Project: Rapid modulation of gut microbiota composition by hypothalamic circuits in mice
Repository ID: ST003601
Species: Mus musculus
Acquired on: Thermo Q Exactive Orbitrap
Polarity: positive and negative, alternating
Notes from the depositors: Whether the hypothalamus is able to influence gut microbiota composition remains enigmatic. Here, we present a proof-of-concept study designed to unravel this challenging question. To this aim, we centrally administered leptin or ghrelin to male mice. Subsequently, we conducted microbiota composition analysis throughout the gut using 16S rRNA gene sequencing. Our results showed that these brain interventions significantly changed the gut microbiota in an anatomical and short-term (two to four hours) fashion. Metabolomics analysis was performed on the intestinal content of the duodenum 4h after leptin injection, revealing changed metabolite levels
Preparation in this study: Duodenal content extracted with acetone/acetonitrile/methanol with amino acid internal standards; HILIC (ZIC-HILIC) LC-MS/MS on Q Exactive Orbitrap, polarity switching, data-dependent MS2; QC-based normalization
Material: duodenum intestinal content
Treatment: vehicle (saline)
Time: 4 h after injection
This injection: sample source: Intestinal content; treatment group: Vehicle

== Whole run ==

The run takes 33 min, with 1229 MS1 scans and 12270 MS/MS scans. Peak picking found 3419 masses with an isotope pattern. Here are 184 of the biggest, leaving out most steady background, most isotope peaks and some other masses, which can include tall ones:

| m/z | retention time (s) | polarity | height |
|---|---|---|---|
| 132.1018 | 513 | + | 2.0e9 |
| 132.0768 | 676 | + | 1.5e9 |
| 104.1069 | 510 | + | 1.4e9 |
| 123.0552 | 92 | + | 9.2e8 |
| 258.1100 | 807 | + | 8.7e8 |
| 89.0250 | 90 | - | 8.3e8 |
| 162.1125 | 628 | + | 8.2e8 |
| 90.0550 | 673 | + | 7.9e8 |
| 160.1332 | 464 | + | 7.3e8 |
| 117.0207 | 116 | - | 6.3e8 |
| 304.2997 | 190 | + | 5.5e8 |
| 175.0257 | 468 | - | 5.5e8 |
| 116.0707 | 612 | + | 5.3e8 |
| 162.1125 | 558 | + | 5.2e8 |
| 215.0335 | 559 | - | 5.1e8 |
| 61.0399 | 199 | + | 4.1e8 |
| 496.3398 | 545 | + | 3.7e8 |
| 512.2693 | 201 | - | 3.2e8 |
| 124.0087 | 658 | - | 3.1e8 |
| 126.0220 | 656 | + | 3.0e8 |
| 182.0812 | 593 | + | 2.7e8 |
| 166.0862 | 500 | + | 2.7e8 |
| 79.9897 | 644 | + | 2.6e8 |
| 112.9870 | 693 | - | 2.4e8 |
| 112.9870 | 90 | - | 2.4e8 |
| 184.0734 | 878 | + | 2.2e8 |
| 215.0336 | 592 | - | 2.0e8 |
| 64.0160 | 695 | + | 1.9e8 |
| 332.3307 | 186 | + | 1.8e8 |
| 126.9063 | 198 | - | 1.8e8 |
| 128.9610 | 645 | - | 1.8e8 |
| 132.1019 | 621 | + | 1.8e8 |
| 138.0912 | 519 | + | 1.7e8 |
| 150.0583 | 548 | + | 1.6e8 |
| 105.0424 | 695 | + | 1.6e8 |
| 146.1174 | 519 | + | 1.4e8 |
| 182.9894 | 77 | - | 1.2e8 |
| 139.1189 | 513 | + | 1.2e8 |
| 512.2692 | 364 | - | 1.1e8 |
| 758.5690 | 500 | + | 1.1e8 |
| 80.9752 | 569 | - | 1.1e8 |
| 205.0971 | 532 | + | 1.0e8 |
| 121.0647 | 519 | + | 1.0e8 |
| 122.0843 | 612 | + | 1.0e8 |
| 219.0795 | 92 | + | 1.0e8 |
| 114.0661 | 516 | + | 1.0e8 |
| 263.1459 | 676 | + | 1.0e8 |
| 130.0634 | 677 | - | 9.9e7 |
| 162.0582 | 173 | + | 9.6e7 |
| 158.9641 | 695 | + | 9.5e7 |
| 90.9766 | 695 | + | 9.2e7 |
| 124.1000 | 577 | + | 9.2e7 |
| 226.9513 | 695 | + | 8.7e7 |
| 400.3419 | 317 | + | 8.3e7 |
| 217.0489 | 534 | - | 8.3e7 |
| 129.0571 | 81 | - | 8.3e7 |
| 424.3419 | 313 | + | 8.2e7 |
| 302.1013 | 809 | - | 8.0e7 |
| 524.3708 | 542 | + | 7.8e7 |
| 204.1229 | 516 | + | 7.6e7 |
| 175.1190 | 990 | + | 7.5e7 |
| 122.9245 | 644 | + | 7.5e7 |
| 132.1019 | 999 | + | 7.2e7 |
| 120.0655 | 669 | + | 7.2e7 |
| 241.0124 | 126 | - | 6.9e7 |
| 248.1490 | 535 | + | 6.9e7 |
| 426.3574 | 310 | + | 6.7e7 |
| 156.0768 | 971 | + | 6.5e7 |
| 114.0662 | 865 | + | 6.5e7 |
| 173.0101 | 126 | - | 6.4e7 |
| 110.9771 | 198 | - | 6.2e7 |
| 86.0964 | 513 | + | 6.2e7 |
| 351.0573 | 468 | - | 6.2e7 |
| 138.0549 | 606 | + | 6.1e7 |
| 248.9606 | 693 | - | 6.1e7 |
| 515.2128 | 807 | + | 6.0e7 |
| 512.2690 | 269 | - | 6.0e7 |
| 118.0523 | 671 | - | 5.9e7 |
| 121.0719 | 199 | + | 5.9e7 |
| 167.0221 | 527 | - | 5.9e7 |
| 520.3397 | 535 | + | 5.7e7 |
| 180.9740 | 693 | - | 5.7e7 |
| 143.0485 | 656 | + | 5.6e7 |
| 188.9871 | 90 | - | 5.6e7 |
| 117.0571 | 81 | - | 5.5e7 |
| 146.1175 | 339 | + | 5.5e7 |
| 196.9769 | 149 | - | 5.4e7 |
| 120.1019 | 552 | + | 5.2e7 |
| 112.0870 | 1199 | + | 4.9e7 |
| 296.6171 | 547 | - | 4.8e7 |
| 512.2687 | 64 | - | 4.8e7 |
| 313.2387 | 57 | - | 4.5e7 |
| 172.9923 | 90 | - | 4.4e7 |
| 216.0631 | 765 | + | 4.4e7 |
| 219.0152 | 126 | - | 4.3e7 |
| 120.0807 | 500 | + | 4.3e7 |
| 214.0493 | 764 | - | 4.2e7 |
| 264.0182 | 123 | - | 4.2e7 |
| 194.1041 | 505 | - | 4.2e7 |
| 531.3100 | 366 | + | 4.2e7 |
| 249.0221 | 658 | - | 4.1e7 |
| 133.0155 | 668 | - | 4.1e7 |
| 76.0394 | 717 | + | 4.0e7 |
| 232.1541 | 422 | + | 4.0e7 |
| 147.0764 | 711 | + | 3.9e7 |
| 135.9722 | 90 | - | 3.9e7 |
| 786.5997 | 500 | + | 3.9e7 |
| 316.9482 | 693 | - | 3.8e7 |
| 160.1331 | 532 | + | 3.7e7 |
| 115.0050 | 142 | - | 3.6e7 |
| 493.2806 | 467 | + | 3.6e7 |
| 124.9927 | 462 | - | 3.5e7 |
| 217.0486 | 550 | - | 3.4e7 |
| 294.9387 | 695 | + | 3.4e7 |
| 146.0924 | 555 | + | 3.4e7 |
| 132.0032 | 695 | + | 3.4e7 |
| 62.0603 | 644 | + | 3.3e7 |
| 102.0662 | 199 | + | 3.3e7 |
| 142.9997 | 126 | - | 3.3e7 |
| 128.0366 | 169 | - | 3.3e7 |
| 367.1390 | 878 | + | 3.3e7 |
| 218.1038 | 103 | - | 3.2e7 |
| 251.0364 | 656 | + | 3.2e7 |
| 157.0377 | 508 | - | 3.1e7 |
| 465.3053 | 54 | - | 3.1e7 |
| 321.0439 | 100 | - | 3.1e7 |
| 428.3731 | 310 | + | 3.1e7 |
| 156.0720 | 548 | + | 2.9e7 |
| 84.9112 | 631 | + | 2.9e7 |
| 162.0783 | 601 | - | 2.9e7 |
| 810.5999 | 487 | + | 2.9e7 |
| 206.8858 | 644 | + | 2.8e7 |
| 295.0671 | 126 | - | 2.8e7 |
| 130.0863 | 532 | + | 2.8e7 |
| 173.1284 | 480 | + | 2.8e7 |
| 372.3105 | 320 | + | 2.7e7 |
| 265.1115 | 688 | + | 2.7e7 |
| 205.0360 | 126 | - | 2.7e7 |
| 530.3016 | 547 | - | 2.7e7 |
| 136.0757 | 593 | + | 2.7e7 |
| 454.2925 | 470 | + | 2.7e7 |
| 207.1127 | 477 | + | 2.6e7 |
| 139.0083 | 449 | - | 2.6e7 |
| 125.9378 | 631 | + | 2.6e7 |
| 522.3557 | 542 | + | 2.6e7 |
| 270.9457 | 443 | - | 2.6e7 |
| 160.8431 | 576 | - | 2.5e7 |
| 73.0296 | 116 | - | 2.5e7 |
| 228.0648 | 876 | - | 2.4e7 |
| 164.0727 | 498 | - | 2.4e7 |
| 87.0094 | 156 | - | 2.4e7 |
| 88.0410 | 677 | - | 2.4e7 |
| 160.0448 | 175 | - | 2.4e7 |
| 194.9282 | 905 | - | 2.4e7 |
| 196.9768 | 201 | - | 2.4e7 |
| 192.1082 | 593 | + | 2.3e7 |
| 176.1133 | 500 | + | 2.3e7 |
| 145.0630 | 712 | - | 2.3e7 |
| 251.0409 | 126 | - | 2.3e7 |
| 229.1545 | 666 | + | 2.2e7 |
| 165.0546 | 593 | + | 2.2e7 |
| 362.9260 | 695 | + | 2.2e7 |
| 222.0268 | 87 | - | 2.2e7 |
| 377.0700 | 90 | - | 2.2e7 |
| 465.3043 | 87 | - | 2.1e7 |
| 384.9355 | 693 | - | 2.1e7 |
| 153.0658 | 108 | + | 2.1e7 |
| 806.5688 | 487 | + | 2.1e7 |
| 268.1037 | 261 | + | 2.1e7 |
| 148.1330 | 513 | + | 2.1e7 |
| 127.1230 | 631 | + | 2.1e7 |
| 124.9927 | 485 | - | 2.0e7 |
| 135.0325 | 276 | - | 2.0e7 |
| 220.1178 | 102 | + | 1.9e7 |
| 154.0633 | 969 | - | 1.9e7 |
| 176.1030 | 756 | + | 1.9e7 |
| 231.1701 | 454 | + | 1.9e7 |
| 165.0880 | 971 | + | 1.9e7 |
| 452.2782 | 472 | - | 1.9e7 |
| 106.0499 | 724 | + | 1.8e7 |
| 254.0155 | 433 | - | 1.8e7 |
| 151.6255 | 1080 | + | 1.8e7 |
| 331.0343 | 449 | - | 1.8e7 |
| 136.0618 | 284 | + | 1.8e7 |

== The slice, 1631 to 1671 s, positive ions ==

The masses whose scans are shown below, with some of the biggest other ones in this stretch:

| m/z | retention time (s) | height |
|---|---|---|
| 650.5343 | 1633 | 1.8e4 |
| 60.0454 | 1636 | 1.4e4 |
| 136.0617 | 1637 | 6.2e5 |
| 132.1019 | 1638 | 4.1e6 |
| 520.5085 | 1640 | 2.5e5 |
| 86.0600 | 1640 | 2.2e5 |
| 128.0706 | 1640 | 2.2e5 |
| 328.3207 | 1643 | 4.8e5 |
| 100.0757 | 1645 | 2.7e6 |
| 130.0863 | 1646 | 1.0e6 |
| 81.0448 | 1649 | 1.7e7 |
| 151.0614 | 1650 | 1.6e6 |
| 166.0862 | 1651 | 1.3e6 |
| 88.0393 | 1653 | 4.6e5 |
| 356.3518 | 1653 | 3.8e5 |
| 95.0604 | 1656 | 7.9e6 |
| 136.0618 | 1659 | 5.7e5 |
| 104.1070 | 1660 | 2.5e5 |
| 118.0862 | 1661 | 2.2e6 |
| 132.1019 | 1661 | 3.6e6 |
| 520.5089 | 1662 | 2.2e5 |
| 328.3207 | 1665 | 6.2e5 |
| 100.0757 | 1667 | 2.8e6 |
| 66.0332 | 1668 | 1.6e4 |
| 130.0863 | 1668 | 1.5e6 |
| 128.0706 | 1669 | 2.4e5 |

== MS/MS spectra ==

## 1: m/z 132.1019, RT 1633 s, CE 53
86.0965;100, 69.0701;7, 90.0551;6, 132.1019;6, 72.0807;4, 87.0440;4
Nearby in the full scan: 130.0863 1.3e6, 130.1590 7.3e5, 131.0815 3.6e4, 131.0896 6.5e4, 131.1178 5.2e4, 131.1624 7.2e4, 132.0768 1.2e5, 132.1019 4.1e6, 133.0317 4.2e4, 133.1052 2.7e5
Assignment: C6H14NO2+; most likely C6H13NO2 as [M+H]+. No structure assigned. Likely class: Carboxylic acids and derivatives.
Candidates for C6H13NO2 [M+H]+, with the chance of each:
- 0.10 2-(propylamino)propanoic acid, CCCNC(C)C(=O)O
- 0.09 Leucine, CC(C)CC(N)C(=O)O
- 0.81 something else
Peaks:
- 69.0701 C5H9+ (loss of CH5NO2)
- 72.0807 C4H10N+ (loss of C2H4O2)
- 86.0965 C5H12N+ (loss of CH2O2)
- 87.0440 C4H7O2+ (loss of C2H7N)
- 90.0551 C3H8NO2+ (loss of C3H6)
- 132.1019 precursor

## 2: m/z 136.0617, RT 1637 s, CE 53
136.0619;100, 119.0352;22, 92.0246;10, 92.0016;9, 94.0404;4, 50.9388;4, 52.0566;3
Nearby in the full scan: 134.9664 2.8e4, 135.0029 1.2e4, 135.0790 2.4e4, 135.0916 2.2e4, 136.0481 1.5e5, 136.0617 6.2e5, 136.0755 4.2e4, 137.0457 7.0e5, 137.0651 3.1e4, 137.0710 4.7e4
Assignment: Composition C5H6N5+; not identified further.
Peaks:
- 92.0246 C4H2N3+ (loss of CH4N2)
- 94.0404 C4H4N3+ (loss of CH2N2)
- 119.0352 C5H3N4+ (loss of NH3)
- 136.0619 precursor

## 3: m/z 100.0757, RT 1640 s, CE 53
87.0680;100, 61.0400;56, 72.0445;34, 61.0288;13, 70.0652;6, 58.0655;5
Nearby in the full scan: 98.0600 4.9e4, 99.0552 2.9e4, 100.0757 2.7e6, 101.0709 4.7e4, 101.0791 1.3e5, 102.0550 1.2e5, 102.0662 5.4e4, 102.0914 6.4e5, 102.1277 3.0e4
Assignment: Composition C5H10NO+; not identified further.
Peaks:
- 58.0655 C3H8N+ (loss of C2H2O)
- 70.0652 C4H8N+ (loss of CH2O)
- 72.0445 C3H6NO+ (loss of C2H4)

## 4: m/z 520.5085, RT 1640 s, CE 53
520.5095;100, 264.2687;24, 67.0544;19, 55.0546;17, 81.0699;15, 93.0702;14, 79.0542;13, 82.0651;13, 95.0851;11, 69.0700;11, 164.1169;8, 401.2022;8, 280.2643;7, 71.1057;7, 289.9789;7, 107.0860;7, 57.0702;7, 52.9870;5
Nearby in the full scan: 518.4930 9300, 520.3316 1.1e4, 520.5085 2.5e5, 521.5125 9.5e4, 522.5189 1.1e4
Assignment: Cer 18:1;O2/16:0, C34H67NO3, [M+H-H2O]+; ceramide by its class-specific fragments. Double-bond positions are not determined.
Peaks:
- 55.0546 C4H7+
- 57.0702 C4H9+
- 67.0544 C5H7+
- 69.0700 C5H9+
- 79.0542 C6H7+
- 81.0699 C6H9+
- 82.0651 C5H8N+
- 93.0702 C7H9+
- 95.0851 C7H11+
- 107.0860 C8H11+
- 264.2687 C18H34N+
- 280.2643 C18H34NO+
- 520.5095 precursor

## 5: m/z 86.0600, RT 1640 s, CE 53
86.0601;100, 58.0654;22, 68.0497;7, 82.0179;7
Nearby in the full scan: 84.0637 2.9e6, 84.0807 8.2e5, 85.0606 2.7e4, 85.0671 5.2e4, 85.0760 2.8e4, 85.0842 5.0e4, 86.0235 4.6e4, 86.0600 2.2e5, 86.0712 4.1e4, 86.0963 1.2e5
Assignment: Composition C4H8NO+; not identified further.
Peaks:
- 58.0654 C3H8N+ (loss of CO)
- 68.0497 C4H6N+ (loss of H2O)
- 86.0601 precursor

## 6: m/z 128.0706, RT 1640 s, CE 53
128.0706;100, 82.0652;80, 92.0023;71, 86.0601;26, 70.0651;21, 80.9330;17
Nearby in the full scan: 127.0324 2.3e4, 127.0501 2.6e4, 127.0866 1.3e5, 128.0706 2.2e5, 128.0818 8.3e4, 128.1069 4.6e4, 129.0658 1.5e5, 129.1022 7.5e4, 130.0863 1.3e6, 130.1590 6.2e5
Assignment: Composition C6H10NO2+; not identified further.
Candidates for C6H9NO2 [M+H]+, with the chance of each:
- 0.12 2,3,4,5-tetrahydropyridine-2-carboxylic acid, O=C(O)C1CCCC=N1
- 0.07 4-Methylene-proline, C=C1CNC(C(=O)O)C1
- 0.81 something else
Peaks:
- 70.0651 C4H8N+ (loss of C2H2O2)
- 82.0652 C5H8N+ (loss of CH2O2)
- 86.0601 C4H8NO+ (loss of C2H2O)
- 128.0706 precursor

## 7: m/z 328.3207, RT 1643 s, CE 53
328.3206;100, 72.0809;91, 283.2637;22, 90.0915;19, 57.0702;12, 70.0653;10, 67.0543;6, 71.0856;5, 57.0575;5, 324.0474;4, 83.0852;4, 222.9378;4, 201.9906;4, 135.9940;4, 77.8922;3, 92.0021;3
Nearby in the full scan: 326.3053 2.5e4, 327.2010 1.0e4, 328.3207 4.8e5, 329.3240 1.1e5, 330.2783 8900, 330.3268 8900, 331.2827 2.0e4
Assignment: C20H42NO2+; most likely C20H41NO2 as [M+H]+. No structure assigned. Likely class: Fatty Acyls.
Candidates for C20H41NO2 [M+H]+, with the chance of each:
- 0.16 2-(dimethylamino)ethyl hexadecanoate, CCCCCCCCCCCCCCCC(=O)OCCN(C)C
- 0.09 1-(dimethylamino)ethyl hexadecanoate, CCCCCCCCCCCCCCCC(=O)OC(C)N(C)C
- 0.75 something else
Peaks:
- 57.0702 C4H9+
- 67.0543 C5H7+
- 70.0653 C4H8N+
- 71.0856 C5H11+
- 72.0809 C4H10N+
- 83.0852 C6H11+
- 90.0915 C4H12NO+
- 283.2637 C18H35O2+ (loss of C2H7N)
- 328.3206 precursor

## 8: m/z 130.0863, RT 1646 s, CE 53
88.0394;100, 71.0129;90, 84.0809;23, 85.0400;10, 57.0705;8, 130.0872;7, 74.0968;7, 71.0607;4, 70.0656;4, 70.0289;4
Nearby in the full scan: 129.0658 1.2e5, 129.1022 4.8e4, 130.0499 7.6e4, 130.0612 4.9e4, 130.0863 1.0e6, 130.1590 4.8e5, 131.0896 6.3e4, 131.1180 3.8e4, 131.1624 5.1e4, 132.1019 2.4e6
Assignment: C6H12NO2+; most likely C6H11NO2 as [M+H]+. No structure assigned.
Candidates for C6H11NO2 [M+H]+, with the chance of each:
- 0.09 CC(C)NC(=O)C=CO (in silico)
- 0.03 3-propoxyprop-2-enamide, CCCOC=CC(N)=O
- 0.03 3-hydroxy-N-propylprop-2-enamide, CCCNC(=O)C=CO
- 0.85 something else
Peaks:
- 57.0705 C4H9+ (loss of C2H3NO2)
- 71.0129 C3H3O2+ (loss of C3H9N)
- 74.0968 C4H12N+ (loss of C2O2)
- 84.0809 C5H10N+ (loss of CH2O2)
- 88.0394 C3H6NO2+ (loss of C3H6)
- 130.0872 precursor

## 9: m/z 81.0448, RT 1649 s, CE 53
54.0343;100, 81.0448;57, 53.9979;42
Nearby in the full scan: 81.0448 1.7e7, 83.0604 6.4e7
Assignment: C4H5N2+; most likely C4H4N2 as [M+H]+. No structure assigned.
Peaks:
- 54.0343 C3H4N+ (loss of HCN)
- 81.0448 precursor

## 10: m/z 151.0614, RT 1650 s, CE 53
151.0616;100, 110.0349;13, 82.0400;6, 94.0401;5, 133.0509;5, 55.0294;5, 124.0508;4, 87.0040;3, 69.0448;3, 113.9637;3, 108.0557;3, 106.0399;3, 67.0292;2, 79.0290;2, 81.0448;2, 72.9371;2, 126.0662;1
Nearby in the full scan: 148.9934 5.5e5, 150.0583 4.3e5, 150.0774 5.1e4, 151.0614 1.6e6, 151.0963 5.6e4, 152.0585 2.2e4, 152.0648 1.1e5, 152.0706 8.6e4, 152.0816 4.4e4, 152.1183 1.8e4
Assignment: Composition C6H7N4O+; not identified further. Likely class: Imidazopyrimidines.
Peaks:
- 55.0294 C2H3N2+ (loss of C4H4N2O)
- 67.0292 C3H3N2+ (loss of C3H4N2O)
- 69.0448 C3H5N2+ (loss of C3H2N2O)
- 79.0290 C4H3N2+ (loss of C2H4N2O)
- 81.0448 C4H5N2+ (loss of C2H2N2O)
- 82.0400 C3H4N3+ (loss of C3H3NO)
- 94.0401 C4H4N3+ (loss of C2H3NO)
- 106.0399 C5H4N3+ (loss of CH3NO)
- 108.0557 C5H6N3+ (loss of HNCO)
- 110.0349 C4H4N3O+ (loss of C2H3N)
- 124.0508 C5H6N3O+ (loss of HCN)
- 133.0509 C6H5N4+ (loss of H2O)
- 151.0616 precursor

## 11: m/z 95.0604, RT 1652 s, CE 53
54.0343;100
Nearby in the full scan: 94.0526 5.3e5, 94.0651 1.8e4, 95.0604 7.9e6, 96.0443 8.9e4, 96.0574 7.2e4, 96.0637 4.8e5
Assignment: Composition C5H7N2+; not identified further.
Peaks:
- 54.0343 C3H4N+ (loss of C2H3N)

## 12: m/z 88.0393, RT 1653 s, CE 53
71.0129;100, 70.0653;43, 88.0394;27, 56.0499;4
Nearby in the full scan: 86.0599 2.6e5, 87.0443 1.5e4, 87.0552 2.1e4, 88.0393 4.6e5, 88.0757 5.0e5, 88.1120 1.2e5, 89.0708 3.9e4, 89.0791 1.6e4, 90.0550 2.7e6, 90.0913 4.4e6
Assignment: Composition C3H6NO2+; not identified further.
Peaks:
- 71.0129 C3H3O2+ (loss of NH3)
- 88.0394 precursor

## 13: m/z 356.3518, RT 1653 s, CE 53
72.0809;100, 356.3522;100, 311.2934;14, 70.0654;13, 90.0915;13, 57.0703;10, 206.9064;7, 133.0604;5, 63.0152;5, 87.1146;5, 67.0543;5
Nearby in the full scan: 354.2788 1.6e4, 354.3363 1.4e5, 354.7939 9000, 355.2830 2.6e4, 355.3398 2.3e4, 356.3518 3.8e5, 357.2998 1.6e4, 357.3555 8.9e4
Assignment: C22H46NO2+; most likely C22H45NO2 as [M+H]+. No structure assigned. Likely class: Fatty Acyls.
Candidates for C22H45NO2 [M+H]+, with the chance of each:
- 0.28 2-(dimethylamino)ethyl octadecanoate, CCCCCCCCCCCCCCCCCC(=O)OCCN(C)C
- 0.04 1-(dimethylamino)ethyl octadecanoate, CCCCCCCCCCCCCCCCCC(=O)OC(C)N(C)C
- 0.68 something else
Peaks:
- 57.0703 C4H9+
- 67.0543 C5H7+
- 70.0654 C4H8N+
- 72.0809 C4H10N+
- 90.0915 C4H12NO+
- 356.3522 precursor

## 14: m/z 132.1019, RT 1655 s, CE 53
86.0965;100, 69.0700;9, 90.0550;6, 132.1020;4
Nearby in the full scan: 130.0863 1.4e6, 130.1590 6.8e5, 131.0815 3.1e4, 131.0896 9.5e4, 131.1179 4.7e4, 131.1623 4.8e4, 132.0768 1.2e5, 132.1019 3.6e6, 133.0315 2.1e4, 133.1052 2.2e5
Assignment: C6H14NO2+; most likely C6H13NO2 as [M+H]+. No structure assigned. Likely class: Carboxylic acids and derivatives.
Candidates for C6H13NO2 [M+H]+, with the chance of each:
- 0.10 2-(propylamino)propanoic acid, CCCNC(C)C(=O)O
- 0.09 Leucine, CC(C)CC(N)C(=O)O
- 0.81 something else
Peaks:
- 69.0700 C5H9+ (loss of CH5NO2)
- 86.0965 C5H12N+ (loss of CH2O2)
- 90.0550 C3H8NO2+ (loss of C3H6)
- 132.1020 precursor

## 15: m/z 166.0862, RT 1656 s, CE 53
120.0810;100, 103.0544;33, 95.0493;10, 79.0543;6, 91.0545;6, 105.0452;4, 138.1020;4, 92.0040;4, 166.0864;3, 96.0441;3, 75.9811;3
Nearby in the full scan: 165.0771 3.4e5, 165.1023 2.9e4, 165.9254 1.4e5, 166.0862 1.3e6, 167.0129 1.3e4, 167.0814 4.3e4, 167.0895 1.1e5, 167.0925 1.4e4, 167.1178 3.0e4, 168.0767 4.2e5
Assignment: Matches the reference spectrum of Phenylalanine. Formula C9H11NO2, ion [M+H]+, structure NC(Cc1ccccc1)C(=O)O. No standard was run, so an isomer is possible. Compound class: Carboxylic acids and derivatives.
Peaks:
- 79.0543 C6H7+ (loss of C3H5NO2)
- 91.0545 C7H7+ benzyl/tropylium
- 95.0493 C6H7O+ (loss of C3H5NO)
- 103.0544 C8H7+ (loss of CH5NO2)
- 120.0810 C8H10N+ phenylalanine immonium
- 166.0864 precursor

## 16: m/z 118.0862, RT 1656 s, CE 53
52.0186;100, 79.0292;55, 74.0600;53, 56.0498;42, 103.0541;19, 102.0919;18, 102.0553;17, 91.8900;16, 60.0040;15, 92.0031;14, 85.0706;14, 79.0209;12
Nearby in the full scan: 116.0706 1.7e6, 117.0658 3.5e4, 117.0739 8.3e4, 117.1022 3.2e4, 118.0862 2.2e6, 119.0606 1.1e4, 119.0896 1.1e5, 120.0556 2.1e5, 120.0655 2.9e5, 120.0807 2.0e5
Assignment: Composition C5H12NO2+; not identified further.
Peaks:
- 52.0186 C3H2N+
- 56.0498 C3H6N+ (loss of C2H6O2)
- 74.0600 C3H8NO+ (loss of C2H4O)
- 102.0553 C4H8NO2+ (loss of CH4)

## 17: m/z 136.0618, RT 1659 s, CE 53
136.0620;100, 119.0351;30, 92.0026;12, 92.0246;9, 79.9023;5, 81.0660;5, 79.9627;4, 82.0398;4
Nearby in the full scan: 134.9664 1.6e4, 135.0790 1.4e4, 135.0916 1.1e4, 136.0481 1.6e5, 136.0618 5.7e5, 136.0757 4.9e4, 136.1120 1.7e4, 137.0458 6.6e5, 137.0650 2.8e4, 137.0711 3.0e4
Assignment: Composition C5H6N5+; not identified further. Likely class: Imidazopyrimidines.
Peaks:
- 82.0398 C3H4N3+ (loss of C2H2N2)
- 92.0246 C4H2N3+ (loss of CH4N2)
- 119.0351 C5H3N4+ (loss of NH3)
- 136.0620 precursor

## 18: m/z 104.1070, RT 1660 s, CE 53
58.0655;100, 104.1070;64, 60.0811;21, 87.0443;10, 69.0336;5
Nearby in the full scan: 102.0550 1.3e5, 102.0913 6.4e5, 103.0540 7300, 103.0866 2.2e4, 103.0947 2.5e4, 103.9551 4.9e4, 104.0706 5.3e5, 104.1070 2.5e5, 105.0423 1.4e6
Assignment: Composition C5H14NO+; not identified further. Likely class: Organonitrogen compounds.
Peaks:
- 58.0655 C3H8N+ (loss of C2H6O)
- 60.0811 C3H10N+ (loss of C2H4O)
- 104.1070 precursor

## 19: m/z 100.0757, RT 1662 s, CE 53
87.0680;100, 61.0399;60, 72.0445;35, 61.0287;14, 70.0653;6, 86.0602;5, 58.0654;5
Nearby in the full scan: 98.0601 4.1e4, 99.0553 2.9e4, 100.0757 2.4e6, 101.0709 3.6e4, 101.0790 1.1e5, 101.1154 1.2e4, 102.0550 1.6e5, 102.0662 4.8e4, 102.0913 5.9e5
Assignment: Composition C5H10NO+; not identified further.
Peaks:
- 58.0654 C3H8N+ (loss of C2H2O)
- 70.0653 C4H8N+ (loss of CH2O)
- 72.0445 C3H6NO+ (loss of C2H4)
- 86.0602 C4H8NO+ (loss of CH2)

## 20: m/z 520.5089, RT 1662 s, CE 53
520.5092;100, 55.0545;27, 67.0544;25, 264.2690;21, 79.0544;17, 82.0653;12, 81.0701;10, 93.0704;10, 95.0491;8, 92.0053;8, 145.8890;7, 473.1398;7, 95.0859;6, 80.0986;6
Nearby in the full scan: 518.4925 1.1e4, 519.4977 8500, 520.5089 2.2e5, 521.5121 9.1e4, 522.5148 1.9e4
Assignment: Fragments are those of a ceramide. Mass fits Cer 18:1;O2/16:0, C34H67NO3, as [M+H-H2O]+.
Peaks:
- 55.0545 C4H7+
- 67.0544 C5H7+
- 79.0544 C6H7+
- 81.0701 C6H9+
- 82.0653 C5H8N+
- 93.0704 C7H9+
- 95.0491 C6H7O+
- 95.0859 C7H11+
- 264.2690 C18H34N+
- 520.5092 precursor

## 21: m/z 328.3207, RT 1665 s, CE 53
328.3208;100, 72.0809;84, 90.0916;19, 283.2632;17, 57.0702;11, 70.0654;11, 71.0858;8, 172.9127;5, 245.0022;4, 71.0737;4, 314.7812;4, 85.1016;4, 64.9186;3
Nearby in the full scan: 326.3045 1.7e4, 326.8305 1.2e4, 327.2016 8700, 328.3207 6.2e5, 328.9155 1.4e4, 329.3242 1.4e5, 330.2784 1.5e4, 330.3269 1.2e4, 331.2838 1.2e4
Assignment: C20H42NO2+; most likely C20H41NO2 as [M+H]+. No structure assigned. Likely class: Fatty Acyls.
Candidates for C20H41NO2 [M+H]+, with the chance of each:
- 0.16 2-(dimethylamino)ethyl hexadecanoate, CCCCCCCCCCCCCCCC(=O)OCCN(C)C
- 0.09 1-(dimethylamino)ethyl hexadecanoate, CCCCCCCCCCCCCCCC(=O)OC(C)N(C)C
- 0.75 something else
Peaks:
- 57.0702 C4H9+
- 70.0654 C4H8N+
- 71.0858 C5H11+
- 72.0809 C4H10N+
- 85.1016 C6H13+
- 90.0916 C4H12NO+
- 283.2632 C18H35O2+ (loss of C2H7N)
- 328.3208 precursor

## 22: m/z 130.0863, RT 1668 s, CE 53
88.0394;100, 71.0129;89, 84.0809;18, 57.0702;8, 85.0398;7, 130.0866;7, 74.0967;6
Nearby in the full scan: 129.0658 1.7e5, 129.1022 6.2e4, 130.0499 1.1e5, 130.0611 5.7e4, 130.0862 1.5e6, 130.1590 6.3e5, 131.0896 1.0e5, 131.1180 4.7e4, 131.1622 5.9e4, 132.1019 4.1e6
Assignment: C6H12NO2+; most likely C6H11NO2 as [M+H]+. No structure assigned.
Candidates for C6H11NO2 [M+H]+, with the chance of each:
- 0.09 CC(C)NC(=O)C=CO (in silico)
- 0.03 3-propoxyprop-2-enamide, CCCOC=CC(N)=O
- 0.03 3-hydroxy-N-propylprop-2-enamide, CCCNC(=O)C=CO
- 0.85 something else
Peaks:
- 57.0702 C4H9+ (loss of C2H3NO2)
- 71.0129 C3H3O2+ (loss of C3H9N)
- 74.0967 C4H12N+ (loss of C2O2)
- 84.0809 C5H10N+ (loss of CH2O2)
- 88.0394 C3H6NO2+ (loss of C3H6)
- 130.0866 precursor

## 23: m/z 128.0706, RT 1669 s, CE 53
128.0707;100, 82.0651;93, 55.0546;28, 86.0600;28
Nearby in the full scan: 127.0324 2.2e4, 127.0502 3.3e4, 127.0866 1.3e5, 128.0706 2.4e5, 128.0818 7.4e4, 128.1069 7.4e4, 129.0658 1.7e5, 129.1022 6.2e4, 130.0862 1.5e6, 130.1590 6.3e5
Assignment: Composition C6H10NO2+; not identified further.
Peaks:
- 55.0546 C4H7+ (loss of C2H3NO2)
- 82.0651 C5H8N+ (loss of CH2O2)
- 86.0600 C4H8NO+ (loss of C2H2O)
- 128.0707 precursor

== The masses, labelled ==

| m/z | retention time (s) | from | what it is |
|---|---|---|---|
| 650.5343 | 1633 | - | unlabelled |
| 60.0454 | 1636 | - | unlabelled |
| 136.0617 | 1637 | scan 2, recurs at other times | C5H6N5+ (perhaps background, or a peak's tail) |
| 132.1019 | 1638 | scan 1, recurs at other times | probably C6H13NO2 [M+H]+ (perhaps background, or a peak's tail) |
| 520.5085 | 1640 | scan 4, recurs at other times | Cer 18:1;O2/16:0, C34H67NO3 [M+H-H2O]+ (perhaps background, or a peak's tail) |
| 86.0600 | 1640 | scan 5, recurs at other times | C4H8NO+ (perhaps background, or a peak's tail) |
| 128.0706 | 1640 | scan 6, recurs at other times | C6H10NO2+ (perhaps background, or a peak's tail) |
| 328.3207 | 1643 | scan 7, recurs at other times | probably C20H41NO2 [M+H]+ (perhaps background, or a peak's tail) |
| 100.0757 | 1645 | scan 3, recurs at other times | C5H10NO+ (perhaps background, or a peak's tail) |
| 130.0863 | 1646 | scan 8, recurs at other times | probably C6H11NO2 [M+H]+ (perhaps background, or a peak's tail) |
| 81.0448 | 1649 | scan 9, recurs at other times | probably C4H4N2 [M+H]+ (perhaps background, or a peak's tail) |
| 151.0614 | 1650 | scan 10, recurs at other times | C6H7N4O+ (perhaps background, or a peak's tail) |
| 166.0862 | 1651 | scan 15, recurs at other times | putatively Phenylalanine, C9H11NO2 [M+H]+ (perhaps background, or a peak's tail) |
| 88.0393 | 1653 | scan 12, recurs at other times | C3H6NO2+ (perhaps background, or a peak's tail) |
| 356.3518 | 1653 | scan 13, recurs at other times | probably C22H45NO2 [M+H]+ (perhaps background, or a peak's tail) |
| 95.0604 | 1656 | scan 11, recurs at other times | C5H7N2+ (perhaps background, or a peak's tail) |
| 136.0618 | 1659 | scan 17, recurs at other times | C5H6N5+ (perhaps background, or a peak's tail) |
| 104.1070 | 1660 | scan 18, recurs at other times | C5H14NO+ (perhaps background, or a peak's tail) |
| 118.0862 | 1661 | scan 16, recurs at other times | C5H12NO2+ (perhaps background, or a peak's tail) |
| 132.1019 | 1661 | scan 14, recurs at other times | probably C6H13NO2 [M+H]+ (perhaps background, or a peak's tail) |
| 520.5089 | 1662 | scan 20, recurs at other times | Cer 18:1;O2/16:0, C34H67NO3 [M+H-H2O]+ (perhaps background, or a peak's tail) |
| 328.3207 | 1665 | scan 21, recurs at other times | probably C20H41NO2 [M+H]+ (perhaps background, or a peak's tail) |
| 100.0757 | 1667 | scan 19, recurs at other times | C5H10NO+ (perhaps background, or a peak's tail) |
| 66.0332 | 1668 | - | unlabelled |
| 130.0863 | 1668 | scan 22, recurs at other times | probably C6H11NO2 [M+H]+ (perhaps background, or a peak's tail) |
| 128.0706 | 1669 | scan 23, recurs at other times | C6H10NO2+ (perhaps background, or a peak's tail) |